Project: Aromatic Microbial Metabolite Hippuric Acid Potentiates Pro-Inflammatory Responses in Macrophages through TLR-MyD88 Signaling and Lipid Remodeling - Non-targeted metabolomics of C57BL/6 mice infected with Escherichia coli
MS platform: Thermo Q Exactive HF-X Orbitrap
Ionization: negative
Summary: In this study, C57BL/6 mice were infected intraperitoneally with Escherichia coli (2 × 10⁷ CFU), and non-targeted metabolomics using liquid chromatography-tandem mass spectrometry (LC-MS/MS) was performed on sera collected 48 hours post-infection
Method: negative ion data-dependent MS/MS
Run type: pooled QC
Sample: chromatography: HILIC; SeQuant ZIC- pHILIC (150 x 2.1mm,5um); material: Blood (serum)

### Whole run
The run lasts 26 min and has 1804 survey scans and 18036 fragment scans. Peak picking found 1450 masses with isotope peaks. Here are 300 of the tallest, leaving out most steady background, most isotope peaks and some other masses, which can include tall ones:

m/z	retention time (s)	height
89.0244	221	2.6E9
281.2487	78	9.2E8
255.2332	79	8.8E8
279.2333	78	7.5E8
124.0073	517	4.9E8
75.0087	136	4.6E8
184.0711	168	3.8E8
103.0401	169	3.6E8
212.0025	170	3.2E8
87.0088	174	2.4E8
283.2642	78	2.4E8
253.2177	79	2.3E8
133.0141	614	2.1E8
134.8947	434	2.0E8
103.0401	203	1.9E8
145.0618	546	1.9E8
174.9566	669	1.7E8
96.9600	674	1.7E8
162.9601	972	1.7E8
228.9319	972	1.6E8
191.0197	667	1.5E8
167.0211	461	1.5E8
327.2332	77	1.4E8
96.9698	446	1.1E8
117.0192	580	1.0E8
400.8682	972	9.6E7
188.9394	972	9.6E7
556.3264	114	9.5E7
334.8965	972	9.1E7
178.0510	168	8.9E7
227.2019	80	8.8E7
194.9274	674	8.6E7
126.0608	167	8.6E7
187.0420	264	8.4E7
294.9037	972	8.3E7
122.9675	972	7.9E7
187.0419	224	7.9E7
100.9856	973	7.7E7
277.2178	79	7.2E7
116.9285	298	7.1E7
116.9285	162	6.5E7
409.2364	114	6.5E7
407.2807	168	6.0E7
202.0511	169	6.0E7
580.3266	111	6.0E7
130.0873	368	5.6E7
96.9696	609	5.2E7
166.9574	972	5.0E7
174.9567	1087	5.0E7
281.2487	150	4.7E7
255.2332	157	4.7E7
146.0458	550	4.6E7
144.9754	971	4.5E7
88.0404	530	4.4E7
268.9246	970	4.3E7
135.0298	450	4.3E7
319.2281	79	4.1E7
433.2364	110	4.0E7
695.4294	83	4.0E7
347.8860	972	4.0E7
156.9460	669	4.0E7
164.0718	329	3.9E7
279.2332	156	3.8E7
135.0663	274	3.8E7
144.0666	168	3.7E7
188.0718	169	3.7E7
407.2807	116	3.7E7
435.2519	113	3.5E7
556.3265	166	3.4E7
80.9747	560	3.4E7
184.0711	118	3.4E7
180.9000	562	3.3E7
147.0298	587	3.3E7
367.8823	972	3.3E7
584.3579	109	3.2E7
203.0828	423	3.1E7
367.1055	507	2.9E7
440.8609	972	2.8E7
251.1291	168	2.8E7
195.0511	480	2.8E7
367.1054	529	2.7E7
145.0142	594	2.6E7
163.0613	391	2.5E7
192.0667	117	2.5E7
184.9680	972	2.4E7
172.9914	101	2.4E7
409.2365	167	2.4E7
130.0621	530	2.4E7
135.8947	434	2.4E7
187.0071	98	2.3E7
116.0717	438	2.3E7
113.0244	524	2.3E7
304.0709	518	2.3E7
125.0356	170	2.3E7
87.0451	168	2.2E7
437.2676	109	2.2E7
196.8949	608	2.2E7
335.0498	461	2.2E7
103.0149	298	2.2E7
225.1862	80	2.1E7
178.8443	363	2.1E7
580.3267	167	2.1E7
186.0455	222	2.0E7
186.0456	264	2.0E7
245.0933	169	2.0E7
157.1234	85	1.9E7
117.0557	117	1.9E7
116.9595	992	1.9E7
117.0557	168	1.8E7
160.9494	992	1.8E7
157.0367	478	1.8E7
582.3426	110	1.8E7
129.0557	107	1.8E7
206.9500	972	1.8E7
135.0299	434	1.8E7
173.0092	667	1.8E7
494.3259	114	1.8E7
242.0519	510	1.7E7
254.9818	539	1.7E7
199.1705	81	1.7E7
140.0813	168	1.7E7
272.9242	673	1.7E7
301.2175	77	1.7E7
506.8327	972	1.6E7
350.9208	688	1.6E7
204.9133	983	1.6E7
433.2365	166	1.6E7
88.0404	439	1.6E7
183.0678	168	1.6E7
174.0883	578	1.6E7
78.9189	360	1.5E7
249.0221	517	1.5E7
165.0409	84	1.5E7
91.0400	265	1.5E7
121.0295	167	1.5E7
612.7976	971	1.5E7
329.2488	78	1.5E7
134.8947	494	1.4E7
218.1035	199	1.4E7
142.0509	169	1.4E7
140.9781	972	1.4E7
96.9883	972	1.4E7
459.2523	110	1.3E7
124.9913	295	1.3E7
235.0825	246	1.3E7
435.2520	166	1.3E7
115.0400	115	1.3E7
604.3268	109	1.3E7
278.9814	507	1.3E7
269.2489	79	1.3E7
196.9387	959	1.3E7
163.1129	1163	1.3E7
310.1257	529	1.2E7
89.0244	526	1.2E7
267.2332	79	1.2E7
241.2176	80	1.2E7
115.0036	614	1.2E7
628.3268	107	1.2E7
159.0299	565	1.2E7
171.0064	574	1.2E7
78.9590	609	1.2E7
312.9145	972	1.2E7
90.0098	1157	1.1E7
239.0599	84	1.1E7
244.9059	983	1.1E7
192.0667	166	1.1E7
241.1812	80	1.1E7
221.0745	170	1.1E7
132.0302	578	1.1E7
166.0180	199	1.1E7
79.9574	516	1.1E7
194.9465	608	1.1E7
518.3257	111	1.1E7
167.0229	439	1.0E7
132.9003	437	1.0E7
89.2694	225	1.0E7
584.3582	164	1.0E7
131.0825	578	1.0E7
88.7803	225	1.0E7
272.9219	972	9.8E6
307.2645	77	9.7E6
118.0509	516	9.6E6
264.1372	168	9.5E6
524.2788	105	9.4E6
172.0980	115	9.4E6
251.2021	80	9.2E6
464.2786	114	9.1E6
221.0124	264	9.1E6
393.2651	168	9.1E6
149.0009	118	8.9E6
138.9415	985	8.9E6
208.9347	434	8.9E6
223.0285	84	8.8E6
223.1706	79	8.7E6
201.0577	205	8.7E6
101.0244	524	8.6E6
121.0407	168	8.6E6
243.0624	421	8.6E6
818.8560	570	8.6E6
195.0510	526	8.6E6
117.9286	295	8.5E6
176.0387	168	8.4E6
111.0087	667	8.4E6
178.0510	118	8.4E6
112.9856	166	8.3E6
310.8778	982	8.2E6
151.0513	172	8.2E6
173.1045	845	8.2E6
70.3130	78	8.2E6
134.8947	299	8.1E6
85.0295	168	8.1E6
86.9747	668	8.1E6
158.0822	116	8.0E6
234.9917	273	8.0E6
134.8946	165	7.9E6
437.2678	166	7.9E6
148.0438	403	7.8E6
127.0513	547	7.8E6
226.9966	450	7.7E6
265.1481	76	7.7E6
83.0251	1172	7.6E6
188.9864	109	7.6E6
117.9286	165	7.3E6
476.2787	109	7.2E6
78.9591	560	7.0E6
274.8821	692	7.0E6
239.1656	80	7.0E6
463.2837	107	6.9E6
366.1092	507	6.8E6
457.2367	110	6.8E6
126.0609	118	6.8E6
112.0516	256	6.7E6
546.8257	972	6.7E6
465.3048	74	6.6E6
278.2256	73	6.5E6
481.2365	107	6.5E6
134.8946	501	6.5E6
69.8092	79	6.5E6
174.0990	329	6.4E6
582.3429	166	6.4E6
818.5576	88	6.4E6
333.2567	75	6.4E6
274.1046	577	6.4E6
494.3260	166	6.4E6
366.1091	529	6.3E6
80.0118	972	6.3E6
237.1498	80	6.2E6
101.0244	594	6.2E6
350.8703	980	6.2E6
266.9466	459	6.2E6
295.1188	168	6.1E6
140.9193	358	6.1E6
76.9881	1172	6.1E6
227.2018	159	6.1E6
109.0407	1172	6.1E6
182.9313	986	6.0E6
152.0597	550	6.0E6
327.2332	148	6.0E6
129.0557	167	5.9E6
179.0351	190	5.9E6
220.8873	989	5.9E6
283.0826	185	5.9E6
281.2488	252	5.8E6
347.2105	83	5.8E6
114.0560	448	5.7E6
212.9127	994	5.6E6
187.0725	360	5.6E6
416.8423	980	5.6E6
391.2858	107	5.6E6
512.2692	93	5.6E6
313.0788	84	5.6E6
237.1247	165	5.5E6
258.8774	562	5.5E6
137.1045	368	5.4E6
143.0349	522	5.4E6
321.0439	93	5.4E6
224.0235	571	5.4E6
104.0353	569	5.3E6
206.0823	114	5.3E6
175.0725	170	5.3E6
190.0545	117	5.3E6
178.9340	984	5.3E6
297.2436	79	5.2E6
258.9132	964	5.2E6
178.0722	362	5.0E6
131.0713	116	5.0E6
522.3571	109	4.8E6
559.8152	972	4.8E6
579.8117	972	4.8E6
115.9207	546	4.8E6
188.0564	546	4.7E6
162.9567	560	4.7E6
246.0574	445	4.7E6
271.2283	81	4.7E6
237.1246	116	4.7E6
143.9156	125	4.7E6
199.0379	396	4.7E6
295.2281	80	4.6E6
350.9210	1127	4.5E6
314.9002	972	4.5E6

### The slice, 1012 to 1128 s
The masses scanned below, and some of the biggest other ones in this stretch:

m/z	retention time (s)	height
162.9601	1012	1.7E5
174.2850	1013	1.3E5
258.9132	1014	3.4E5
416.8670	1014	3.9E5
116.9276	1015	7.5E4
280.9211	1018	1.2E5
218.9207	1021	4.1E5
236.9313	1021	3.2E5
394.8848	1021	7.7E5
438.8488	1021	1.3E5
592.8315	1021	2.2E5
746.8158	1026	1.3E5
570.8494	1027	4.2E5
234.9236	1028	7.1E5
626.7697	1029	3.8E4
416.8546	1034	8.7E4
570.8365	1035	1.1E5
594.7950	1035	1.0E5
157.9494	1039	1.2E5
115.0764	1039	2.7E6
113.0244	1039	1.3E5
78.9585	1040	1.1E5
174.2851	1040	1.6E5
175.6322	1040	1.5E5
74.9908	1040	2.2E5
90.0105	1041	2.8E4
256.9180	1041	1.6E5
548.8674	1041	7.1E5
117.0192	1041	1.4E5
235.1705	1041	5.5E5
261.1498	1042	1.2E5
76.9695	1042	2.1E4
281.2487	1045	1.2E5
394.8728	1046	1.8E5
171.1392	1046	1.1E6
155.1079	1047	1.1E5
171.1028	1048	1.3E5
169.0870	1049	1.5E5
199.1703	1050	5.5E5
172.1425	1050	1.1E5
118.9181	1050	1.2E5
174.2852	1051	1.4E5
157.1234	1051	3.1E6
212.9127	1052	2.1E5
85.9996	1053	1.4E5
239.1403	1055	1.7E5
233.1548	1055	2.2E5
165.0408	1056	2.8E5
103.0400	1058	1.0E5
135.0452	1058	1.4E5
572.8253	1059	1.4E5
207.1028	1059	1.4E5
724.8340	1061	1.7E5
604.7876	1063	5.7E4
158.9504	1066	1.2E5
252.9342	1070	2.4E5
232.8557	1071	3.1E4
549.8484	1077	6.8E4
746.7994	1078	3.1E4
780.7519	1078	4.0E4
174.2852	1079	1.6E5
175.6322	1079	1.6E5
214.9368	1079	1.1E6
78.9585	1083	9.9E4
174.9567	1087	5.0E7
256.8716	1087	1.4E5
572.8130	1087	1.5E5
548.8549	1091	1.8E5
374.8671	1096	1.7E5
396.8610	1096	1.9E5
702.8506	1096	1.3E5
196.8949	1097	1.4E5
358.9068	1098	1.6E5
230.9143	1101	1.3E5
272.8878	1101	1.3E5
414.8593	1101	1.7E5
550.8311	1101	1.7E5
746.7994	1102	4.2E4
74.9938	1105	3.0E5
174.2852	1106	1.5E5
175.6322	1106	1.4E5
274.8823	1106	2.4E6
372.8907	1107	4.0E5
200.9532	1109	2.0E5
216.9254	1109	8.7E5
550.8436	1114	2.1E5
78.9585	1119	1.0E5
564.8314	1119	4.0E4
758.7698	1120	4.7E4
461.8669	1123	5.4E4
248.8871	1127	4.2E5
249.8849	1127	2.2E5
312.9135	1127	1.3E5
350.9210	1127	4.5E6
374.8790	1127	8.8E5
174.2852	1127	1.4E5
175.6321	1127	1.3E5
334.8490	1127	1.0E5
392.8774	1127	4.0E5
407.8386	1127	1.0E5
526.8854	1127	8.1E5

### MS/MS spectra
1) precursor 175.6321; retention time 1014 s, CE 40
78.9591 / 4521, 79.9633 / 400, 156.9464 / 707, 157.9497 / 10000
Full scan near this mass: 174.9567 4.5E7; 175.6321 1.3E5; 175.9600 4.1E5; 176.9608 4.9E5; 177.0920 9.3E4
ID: Likely inorganic or metal-containing ion. Confidence 0.80. The spectrum may be mixed.

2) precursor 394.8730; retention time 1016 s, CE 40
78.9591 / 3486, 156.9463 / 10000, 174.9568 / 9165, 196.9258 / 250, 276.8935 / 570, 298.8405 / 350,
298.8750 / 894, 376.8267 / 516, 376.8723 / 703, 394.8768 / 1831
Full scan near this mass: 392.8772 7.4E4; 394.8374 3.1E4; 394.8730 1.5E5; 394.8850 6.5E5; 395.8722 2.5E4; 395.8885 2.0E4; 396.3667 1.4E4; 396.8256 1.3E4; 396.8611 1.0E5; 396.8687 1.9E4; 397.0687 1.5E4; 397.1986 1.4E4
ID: Likely inorganic or metal-containing ion. Confidence 0.80. The spectrum may be mixed.

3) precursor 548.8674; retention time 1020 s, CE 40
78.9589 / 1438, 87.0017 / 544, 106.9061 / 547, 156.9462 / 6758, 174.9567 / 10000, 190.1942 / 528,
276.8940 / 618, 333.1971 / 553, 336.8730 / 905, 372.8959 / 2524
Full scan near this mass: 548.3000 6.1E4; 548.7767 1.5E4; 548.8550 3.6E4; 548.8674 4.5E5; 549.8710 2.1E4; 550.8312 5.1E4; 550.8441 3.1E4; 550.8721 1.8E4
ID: Likely inorganic or metal-containing ion. Confidence 0.80.

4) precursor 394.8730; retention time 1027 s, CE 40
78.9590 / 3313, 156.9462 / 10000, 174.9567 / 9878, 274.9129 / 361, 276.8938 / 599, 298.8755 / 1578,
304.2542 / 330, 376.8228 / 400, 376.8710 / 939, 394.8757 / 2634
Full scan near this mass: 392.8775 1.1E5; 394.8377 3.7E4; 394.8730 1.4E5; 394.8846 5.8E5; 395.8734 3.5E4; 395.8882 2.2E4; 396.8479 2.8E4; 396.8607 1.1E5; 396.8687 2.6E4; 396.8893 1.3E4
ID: Likely inorganic or metal-containing ion. Confidence 0.80. The spectrum may be mixed.

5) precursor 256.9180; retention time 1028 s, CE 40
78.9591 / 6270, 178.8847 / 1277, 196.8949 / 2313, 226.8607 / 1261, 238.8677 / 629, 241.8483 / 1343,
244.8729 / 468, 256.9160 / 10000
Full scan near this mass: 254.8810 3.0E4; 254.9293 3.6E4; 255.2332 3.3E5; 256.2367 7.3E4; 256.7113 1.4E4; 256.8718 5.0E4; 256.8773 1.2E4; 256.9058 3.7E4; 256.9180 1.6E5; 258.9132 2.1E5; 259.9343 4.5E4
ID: Likely inorganic or metal-containing ion. Confidence 0.80.

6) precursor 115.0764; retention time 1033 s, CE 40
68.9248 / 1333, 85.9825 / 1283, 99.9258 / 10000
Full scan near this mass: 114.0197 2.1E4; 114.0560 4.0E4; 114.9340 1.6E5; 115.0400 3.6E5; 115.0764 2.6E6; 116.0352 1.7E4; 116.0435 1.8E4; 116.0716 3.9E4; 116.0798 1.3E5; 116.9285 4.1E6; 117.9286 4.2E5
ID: Composition C6H11O2-; not identified further. Much of the strong signal is not assigned to this ion.

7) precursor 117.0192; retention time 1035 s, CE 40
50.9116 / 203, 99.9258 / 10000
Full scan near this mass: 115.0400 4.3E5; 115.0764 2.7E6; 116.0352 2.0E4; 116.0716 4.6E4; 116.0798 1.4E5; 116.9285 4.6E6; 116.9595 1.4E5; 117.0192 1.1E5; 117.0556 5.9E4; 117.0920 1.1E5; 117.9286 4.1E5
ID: Composition C4H5O4-; not identified further. A better scan would help confirm this. The spectrum may be mixed.

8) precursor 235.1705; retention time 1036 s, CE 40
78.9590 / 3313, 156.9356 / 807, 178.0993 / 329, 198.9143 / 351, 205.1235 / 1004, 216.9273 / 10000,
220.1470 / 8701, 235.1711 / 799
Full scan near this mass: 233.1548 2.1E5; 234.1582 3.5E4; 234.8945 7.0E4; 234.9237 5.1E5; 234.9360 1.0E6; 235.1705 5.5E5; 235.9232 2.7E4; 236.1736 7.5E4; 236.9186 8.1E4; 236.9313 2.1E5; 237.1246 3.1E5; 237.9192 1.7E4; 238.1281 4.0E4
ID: Composition C15H23O2-; not identified further. The spectrum may be mixed.

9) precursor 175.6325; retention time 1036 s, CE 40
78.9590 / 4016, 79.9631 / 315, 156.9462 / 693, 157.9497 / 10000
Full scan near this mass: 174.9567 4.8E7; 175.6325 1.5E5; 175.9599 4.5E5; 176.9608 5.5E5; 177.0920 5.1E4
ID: Likely inorganic or metal-containing ion. Confidence 0.80. The spectrum may be mixed.

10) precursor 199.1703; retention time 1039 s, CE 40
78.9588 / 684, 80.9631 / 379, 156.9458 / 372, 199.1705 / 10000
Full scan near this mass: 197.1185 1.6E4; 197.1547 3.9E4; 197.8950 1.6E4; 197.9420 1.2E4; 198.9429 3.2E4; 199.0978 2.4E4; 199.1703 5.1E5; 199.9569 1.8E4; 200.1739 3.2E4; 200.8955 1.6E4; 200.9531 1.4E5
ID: Composition C12H23O2-; not identified further.

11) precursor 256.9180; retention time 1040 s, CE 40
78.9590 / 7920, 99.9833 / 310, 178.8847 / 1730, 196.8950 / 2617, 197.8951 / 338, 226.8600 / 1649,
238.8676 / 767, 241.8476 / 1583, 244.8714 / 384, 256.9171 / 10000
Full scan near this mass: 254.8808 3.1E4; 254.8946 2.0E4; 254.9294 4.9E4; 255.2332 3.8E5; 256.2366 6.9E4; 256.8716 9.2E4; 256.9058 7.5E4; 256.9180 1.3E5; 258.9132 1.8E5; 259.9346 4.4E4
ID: Likely inorganic or metal-containing ion. Confidence 0.80. The spectrum may be mixed.

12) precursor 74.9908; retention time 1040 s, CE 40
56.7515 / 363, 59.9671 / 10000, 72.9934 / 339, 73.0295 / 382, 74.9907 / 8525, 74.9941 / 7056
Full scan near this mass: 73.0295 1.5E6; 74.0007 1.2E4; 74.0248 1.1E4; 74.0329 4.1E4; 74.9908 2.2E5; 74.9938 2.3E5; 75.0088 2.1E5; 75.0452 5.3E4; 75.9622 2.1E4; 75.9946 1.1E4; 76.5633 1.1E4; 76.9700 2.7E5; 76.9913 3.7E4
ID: C2H3OS-; most likely C2H4OS as [M-H]-. No structure assigned. Confidence 0.88. The spectrum may be mixed.
Candidates for C2H4OS [M-H]-, with the chance of each: Thioacetic acid, CC(=O)S: 49% | something else: 51%

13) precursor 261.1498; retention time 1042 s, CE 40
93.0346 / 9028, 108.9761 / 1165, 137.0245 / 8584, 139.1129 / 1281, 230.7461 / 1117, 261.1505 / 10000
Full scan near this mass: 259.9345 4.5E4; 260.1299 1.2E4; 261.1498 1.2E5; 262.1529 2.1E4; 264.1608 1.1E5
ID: Tentatively Homosalate, CC1CC(OC(=O)c2ccccc2O)CC(C)(C)C1 or a related isomer (C16H22O3, [M-H]-). Confidence 0.52. Class: Benzene and substituted derivatives.
Fragment ions: 261.1505: C16H21O3- precursor | 139.1129: C9H15O- loss of C7H6O2 | 137.0245: C7H5O3- loss of C9H16 | 93.0346: C6H5O- loss of C10H16O2
Candidates for C16H22O3 [M-H]-, with the chance of each: Homosalate, CC1CC(OC(=O)c2ccccc2O)CC(C)(C)C1: 46% | something else: 54%

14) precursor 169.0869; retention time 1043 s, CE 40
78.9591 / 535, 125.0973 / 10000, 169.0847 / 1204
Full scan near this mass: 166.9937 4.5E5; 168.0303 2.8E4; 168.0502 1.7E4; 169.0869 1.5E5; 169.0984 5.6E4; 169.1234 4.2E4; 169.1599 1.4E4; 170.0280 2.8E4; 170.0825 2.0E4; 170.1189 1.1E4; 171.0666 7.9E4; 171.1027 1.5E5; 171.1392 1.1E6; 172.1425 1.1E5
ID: C9H13O3-; most likely C9H14O3 as [M-H]-. No structure assigned. Confidence 0.93.
Fragment ions: 125.0973: C8H13O- loss of CO2

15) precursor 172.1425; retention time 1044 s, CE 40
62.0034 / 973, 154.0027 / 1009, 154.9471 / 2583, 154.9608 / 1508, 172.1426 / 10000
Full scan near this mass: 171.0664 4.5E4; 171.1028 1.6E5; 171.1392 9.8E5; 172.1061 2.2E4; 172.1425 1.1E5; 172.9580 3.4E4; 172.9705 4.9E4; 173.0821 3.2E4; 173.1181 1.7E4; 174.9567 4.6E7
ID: Tentative composition C10H19O2-. What was isolated is the M+1 isotope of that ion.

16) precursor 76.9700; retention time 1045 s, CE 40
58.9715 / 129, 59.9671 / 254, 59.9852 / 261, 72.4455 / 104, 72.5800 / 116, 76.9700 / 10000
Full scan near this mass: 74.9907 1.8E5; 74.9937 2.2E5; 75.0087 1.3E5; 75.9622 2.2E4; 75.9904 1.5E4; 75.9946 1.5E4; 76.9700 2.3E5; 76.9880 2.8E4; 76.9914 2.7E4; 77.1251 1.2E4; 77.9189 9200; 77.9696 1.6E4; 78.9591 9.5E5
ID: Likely inorganic or metal-containing ion. Confidence 0.80.

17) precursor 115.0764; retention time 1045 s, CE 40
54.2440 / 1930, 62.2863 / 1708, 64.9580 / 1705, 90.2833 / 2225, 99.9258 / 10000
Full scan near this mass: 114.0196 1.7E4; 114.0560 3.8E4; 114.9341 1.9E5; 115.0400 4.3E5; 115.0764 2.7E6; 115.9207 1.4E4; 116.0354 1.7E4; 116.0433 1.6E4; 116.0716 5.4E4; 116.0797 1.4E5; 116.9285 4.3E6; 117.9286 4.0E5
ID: Composition C6H11O2-; not identified further. A better scan would help confirm this. Much of the strong signal is not assigned to this ion.

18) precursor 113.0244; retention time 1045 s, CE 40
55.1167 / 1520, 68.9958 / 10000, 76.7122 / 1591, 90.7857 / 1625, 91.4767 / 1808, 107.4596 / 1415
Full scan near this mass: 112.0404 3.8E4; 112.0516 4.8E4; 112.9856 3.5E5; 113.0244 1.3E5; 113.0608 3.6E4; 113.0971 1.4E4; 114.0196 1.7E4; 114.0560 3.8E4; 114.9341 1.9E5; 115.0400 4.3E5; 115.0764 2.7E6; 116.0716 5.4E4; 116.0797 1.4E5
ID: Tentative composition C5H5O3-. A better scan would help confirm this. Much of the strong signal is not assigned to this ion. The spectrum may be mixed.

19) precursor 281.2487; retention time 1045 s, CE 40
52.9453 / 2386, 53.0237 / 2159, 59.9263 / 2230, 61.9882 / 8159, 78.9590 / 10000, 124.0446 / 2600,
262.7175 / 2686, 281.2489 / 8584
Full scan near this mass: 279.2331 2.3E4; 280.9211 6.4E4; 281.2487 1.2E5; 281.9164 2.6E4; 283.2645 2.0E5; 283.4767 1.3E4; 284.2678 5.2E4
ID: Tentative composition C18H33O2-. Much of the strong signal is not assigned to this ion.

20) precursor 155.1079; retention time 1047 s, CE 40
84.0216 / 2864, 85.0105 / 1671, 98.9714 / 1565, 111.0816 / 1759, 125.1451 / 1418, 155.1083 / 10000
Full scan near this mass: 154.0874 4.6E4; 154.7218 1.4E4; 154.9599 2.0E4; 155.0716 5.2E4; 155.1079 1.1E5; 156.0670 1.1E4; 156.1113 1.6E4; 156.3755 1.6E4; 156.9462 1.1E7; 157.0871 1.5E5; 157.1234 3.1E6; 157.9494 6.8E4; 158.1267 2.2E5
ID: C9H15O2-; most likely C9H16O2 as [M-H]-. No structure assigned.

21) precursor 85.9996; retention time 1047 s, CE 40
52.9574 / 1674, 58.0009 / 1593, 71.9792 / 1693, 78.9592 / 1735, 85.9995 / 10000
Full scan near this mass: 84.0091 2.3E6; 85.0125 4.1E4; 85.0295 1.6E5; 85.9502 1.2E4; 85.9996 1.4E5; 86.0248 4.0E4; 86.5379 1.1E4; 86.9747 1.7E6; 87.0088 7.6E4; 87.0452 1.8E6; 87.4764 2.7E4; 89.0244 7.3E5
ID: Likely inorganic or metal-containing ion. Confidence 0.65.

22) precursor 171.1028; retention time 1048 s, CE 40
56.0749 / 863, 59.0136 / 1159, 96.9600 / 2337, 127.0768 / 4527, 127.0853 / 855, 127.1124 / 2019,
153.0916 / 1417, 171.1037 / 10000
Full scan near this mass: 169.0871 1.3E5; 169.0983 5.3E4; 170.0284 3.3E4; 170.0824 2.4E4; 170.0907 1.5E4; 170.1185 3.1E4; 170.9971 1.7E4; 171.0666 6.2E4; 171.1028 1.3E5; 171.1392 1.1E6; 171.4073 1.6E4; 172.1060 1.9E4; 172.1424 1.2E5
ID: Tentative composition C9H15O3-. Confidence 0.90. The spectrum may be mixed.
Fragment ions: 171.1037: C9H15O3- precursor | 153.0916: C9H13O2- loss of H2O | 127.1124: C8H15O- loss of CO2 | 127.0768: C7H11O2- loss of C2H4O | 59.0136: C2H3O2- loss of C7H12O

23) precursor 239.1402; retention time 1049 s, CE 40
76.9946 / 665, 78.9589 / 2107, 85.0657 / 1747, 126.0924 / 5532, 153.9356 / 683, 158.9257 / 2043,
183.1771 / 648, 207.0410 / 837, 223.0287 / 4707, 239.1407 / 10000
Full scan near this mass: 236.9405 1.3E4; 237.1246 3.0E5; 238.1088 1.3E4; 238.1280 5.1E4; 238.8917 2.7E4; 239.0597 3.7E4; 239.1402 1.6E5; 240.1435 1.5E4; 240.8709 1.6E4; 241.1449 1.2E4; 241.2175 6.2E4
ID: Tentative composition C12H19N2O3-.

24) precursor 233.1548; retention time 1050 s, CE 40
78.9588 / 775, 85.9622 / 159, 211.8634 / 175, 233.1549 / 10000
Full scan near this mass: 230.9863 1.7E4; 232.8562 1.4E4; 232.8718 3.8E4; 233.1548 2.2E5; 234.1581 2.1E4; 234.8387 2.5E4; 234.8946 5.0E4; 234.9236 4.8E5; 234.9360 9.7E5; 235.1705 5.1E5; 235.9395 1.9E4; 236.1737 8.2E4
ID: Tentative composition C15H21O2-.

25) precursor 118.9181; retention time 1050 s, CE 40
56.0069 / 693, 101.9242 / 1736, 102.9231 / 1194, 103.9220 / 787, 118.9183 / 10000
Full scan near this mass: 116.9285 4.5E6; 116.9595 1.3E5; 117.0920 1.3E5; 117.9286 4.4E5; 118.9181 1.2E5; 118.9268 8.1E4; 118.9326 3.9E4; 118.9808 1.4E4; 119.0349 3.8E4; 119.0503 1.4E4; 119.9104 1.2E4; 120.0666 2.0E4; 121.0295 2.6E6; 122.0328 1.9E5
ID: Likely inorganic or metal-containing ion. Confidence 0.65. The spectrum may be mixed.

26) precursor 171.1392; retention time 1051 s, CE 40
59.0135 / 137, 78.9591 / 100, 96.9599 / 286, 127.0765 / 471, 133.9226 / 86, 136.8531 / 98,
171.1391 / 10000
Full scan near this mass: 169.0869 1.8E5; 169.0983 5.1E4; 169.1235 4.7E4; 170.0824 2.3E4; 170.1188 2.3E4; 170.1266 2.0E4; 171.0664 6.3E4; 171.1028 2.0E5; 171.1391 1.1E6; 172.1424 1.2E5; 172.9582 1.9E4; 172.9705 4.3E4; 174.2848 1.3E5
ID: C10H19O2-; most likely C10H20O2 as [M-H]-. No structure assigned. Confidence 0.96.
Fragment ions: 171.1391: C10H19O2- precursor | 127.0765: C7H11O2- loss of C3H8 | 59.0135: C2H3O2- loss of C8H16

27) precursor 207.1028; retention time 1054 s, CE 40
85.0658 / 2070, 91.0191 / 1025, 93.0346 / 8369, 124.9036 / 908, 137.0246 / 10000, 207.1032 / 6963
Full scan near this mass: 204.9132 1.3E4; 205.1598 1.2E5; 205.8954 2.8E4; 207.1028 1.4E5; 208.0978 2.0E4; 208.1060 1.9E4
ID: C12H15O3-; most likely C12H16O3 as [M-H]-. No structure assigned. Confidence 1.00. Class: Benzene and substituted derivatives.
Fragment ions: 207.1032: C12H15O3- precursor | 137.0246: C7H5O3- loss of C5H10 | 93.0346: C6H5O- loss of C6H10O2 | 85.0658: C5H9O- loss of C7H6O2
Candidates for C12H16O3 [M-H]-, with the chance of each: Isoamyl salicylate, CC(C)CCOC(=O)c1ccccc1O: 46% | Amyl salicylate, CCCCCOC(=O)c1ccccc1O: 21% | 2-methylbutyl 2-hydroxybenzoate, CCC(C)COC(=O)c1ccccc1O: 4% | something else: 29%

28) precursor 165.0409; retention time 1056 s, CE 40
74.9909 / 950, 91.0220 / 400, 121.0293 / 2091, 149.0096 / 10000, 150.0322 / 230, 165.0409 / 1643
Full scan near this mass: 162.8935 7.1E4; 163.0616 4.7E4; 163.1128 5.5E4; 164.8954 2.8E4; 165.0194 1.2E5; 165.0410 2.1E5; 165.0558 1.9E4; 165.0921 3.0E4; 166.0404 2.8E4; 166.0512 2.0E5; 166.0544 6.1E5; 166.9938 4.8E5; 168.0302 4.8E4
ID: Ranked ion formulas (unconfirmed): C6H13OS2- 0.59. If C6H13OS2-: assigned product ions: 149.0096 C5H9OS2-, 91.0220 C3H7OS-, 74.9909 C2H3OS-. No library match.

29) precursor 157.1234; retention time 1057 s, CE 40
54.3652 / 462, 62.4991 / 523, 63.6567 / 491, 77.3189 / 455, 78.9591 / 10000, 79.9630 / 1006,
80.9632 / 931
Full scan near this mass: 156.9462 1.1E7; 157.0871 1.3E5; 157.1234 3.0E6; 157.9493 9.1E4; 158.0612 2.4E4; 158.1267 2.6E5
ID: Tentative composition C9H17O2-. Much of the strong signal is not assigned to this ion. The spectrum may be mixed.

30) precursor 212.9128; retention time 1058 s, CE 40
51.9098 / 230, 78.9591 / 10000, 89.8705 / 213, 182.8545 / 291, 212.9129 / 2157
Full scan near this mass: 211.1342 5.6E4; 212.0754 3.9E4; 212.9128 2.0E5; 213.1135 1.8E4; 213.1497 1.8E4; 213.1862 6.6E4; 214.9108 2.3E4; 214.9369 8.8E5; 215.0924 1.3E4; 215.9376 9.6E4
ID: Likely inorganic or metal-containing ion. Confidence 0.65.

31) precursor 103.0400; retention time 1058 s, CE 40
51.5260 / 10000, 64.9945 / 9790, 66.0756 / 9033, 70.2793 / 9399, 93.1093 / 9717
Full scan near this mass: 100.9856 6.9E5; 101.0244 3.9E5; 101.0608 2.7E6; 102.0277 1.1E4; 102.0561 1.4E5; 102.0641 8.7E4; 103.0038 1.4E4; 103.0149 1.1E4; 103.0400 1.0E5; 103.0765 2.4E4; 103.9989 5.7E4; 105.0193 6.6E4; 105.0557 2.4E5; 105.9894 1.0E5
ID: Tentative composition C4H7O3-. Much of the strong signal is not assigned to this ion.

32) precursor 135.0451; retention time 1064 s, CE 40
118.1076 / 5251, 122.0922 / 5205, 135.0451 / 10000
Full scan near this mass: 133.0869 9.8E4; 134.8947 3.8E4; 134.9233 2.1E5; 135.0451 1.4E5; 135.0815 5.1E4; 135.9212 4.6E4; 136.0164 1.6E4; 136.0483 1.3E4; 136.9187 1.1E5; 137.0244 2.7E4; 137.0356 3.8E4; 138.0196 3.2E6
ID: Composition C8H7O2-; not identified further. A better scan would help confirm this. The spectrum may be mixed.

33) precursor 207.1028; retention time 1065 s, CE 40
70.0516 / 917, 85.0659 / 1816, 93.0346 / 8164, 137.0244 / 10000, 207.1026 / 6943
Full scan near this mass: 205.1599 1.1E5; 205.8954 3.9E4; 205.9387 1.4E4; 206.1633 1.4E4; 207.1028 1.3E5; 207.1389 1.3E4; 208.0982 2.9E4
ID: C12H15O3-; most likely C12H16O3 as [M-H]-. No structure assigned. Confidence 0.99. Class: Benzene and substituted derivatives.
Fragment ions: 207.1026: C12H15O3- precursor | 137.0244: C7H5O3- loss of C5H10 | 93.0346: C6H5O- loss of C6H10O2 | 85.0659: C5H9O- loss of C7H6O2
Candidates for C12H16O3 [M-H]-, with the chance of each: Isoamyl salicylate, CC(C)CCOC(=O)c1ccccc1O: 46% | Amyl salicylate, CCCCCOC(=O)c1ccccc1O: 21% | 2-methylbutyl 2-hydroxybenzoate, CCC(C)COC(=O)c1ccccc1O: 4% | something else: 29%

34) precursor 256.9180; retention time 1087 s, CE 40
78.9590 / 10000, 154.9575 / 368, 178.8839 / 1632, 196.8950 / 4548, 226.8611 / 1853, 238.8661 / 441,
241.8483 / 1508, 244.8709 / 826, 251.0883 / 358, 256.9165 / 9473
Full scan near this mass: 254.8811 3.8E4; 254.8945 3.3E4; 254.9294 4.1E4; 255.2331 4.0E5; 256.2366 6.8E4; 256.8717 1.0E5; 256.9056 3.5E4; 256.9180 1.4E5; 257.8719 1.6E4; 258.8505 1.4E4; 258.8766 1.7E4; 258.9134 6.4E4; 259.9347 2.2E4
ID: Likely inorganic or metal-containing ion. Confidence 0.80.

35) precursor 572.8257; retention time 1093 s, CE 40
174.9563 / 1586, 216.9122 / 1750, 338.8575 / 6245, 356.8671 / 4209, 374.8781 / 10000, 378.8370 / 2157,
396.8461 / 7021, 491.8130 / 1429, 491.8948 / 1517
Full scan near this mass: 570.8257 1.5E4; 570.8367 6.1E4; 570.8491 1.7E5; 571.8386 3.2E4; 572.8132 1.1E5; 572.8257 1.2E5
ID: Likely inorganic or metal-containing ion. Confidence 0.80.

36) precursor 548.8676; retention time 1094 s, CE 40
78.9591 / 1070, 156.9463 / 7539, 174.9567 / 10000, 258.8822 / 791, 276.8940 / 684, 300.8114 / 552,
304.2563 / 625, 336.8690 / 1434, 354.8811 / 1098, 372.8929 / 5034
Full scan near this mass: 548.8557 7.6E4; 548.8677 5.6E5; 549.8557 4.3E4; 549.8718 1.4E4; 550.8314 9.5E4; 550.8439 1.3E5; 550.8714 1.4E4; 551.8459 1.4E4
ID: Likely inorganic or metal-containing ion. Confidence 0.80.

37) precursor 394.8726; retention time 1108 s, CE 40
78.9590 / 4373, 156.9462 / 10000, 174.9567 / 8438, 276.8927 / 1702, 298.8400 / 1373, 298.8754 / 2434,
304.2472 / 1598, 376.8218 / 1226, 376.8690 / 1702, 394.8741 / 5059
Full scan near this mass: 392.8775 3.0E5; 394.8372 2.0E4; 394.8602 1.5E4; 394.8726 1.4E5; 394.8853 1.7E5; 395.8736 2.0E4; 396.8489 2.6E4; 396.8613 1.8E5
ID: Likely inorganic or metal-containing ion. Confidence 0.80. The spectrum may be mixed.

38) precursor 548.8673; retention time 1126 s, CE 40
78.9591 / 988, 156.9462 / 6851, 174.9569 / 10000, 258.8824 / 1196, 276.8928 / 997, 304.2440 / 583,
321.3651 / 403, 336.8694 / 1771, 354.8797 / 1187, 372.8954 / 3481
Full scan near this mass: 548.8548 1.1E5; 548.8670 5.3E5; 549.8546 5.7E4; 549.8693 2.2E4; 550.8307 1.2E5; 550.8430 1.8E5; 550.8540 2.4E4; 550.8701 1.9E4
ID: Likely inorganic or metal-containing ion. Confidence 0.80.

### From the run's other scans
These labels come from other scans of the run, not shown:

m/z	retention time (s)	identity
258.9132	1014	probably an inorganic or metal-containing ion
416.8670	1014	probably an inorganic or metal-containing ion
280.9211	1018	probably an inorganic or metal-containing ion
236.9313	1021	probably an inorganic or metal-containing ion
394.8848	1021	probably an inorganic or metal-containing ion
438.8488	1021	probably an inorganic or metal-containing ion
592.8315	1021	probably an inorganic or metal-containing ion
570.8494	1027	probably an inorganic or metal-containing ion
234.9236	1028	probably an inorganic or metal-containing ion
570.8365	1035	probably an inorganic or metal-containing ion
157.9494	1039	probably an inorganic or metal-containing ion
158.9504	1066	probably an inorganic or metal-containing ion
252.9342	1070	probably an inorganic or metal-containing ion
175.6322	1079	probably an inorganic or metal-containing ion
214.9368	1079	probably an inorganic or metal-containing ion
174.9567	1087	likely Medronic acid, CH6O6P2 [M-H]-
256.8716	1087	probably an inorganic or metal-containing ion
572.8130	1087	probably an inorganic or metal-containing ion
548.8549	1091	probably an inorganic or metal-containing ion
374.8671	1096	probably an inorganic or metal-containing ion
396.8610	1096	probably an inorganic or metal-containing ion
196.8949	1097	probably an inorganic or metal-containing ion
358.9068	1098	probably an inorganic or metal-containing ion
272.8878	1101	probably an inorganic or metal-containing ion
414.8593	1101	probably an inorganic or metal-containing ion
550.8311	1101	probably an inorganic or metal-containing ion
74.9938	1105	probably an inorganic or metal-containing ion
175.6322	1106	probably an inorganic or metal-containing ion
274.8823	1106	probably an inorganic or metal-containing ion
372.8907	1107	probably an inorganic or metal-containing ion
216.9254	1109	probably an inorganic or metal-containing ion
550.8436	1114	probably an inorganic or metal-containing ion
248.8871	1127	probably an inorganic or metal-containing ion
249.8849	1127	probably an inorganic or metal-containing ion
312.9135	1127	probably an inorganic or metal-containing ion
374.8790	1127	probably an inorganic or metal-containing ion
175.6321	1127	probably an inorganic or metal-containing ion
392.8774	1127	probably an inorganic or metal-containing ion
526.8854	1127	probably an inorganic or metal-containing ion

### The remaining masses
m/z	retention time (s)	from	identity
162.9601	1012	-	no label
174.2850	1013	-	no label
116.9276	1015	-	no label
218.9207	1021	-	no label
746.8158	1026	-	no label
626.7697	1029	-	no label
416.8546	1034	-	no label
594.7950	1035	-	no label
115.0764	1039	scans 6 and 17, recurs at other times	probably C6H11O2- (the spectrum may be mixed) (perhaps background, or a peak's tail)
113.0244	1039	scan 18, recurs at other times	tentatively C5H5O3- (the spectrum may be mixed) (perhaps background, or a peak's tail)
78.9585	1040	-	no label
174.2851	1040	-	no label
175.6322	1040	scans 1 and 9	probably an inorganic or metal-containing ion
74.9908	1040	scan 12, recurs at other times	probably C2H4OS [M-H]- (the spectrum may be mixed) (perhaps background, or a peak's tail)
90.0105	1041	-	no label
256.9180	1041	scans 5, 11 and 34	probably an inorganic or metal-containing ion
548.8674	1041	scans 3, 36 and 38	probably an inorganic or metal-containing ion
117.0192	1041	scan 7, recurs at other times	probably C4H5O4- (the spectrum may be mixed) (perhaps background, or a peak's tail)
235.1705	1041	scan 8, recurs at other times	probably C15H23O2- (the spectrum may be mixed) (perhaps background, or a peak's tail)
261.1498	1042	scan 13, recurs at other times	tentatively Homosalate or an isomer, C16H22O3 [M-H]-, usually a lab contaminant (perhaps background, or a peak's tail)
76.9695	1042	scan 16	probably an inorganic or metal-containing ion
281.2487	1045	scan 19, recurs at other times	tentatively C18H33O2- (the spectrum may be mixed) (perhaps background, or a peak's tail)
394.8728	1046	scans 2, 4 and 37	probably an inorganic or metal-containing ion
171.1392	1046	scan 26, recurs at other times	probably C10H20O2 [M-H]- (perhaps background, or a peak's tail)
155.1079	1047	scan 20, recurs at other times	probably C9H16O2 [M-H]- (perhaps background, or a peak's tail)
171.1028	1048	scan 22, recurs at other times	tentatively C9H15O3- (the spectrum may be mixed) (perhaps background, or a peak's tail)
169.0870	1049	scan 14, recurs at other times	probably C9H14O3 [M-H]- (perhaps background, or a peak's tail)
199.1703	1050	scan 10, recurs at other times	probably C12H23O2- (perhaps background, or a peak's tail)
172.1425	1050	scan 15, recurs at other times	perhaps an isotope peak of C10H19O2- (perhaps background, or a peak's tail)
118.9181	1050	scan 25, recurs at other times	probably an inorganic or metal-containing ion (perhaps background, or a peak's tail)
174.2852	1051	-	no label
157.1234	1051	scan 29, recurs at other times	tentatively C9H17O2- (the spectrum may be mixed) (perhaps background, or a peak's tail)
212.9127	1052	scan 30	probably an inorganic or metal-containing ion
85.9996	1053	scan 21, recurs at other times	probably an inorganic or metal-containing ion (perhaps background, or a peak's tail)
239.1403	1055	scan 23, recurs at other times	tentatively C12H19N2O3- (perhaps background, or a peak's tail)
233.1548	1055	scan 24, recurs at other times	tentatively C15H21O2- (perhaps background, or a peak's tail)
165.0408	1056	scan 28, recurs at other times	no label (perhaps background, or a peak's tail)
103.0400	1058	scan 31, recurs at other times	tentatively C4H7O3- (the spectrum may be mixed) (perhaps background, or a peak's tail)
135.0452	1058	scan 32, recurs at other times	probably C8H7O2- (the spectrum may be mixed) (perhaps background, or a peak's tail)
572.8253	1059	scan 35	probably an inorganic or metal-containing ion
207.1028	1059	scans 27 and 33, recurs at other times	probably C12H16O3 [M-H]- (perhaps background, or a peak's tail)
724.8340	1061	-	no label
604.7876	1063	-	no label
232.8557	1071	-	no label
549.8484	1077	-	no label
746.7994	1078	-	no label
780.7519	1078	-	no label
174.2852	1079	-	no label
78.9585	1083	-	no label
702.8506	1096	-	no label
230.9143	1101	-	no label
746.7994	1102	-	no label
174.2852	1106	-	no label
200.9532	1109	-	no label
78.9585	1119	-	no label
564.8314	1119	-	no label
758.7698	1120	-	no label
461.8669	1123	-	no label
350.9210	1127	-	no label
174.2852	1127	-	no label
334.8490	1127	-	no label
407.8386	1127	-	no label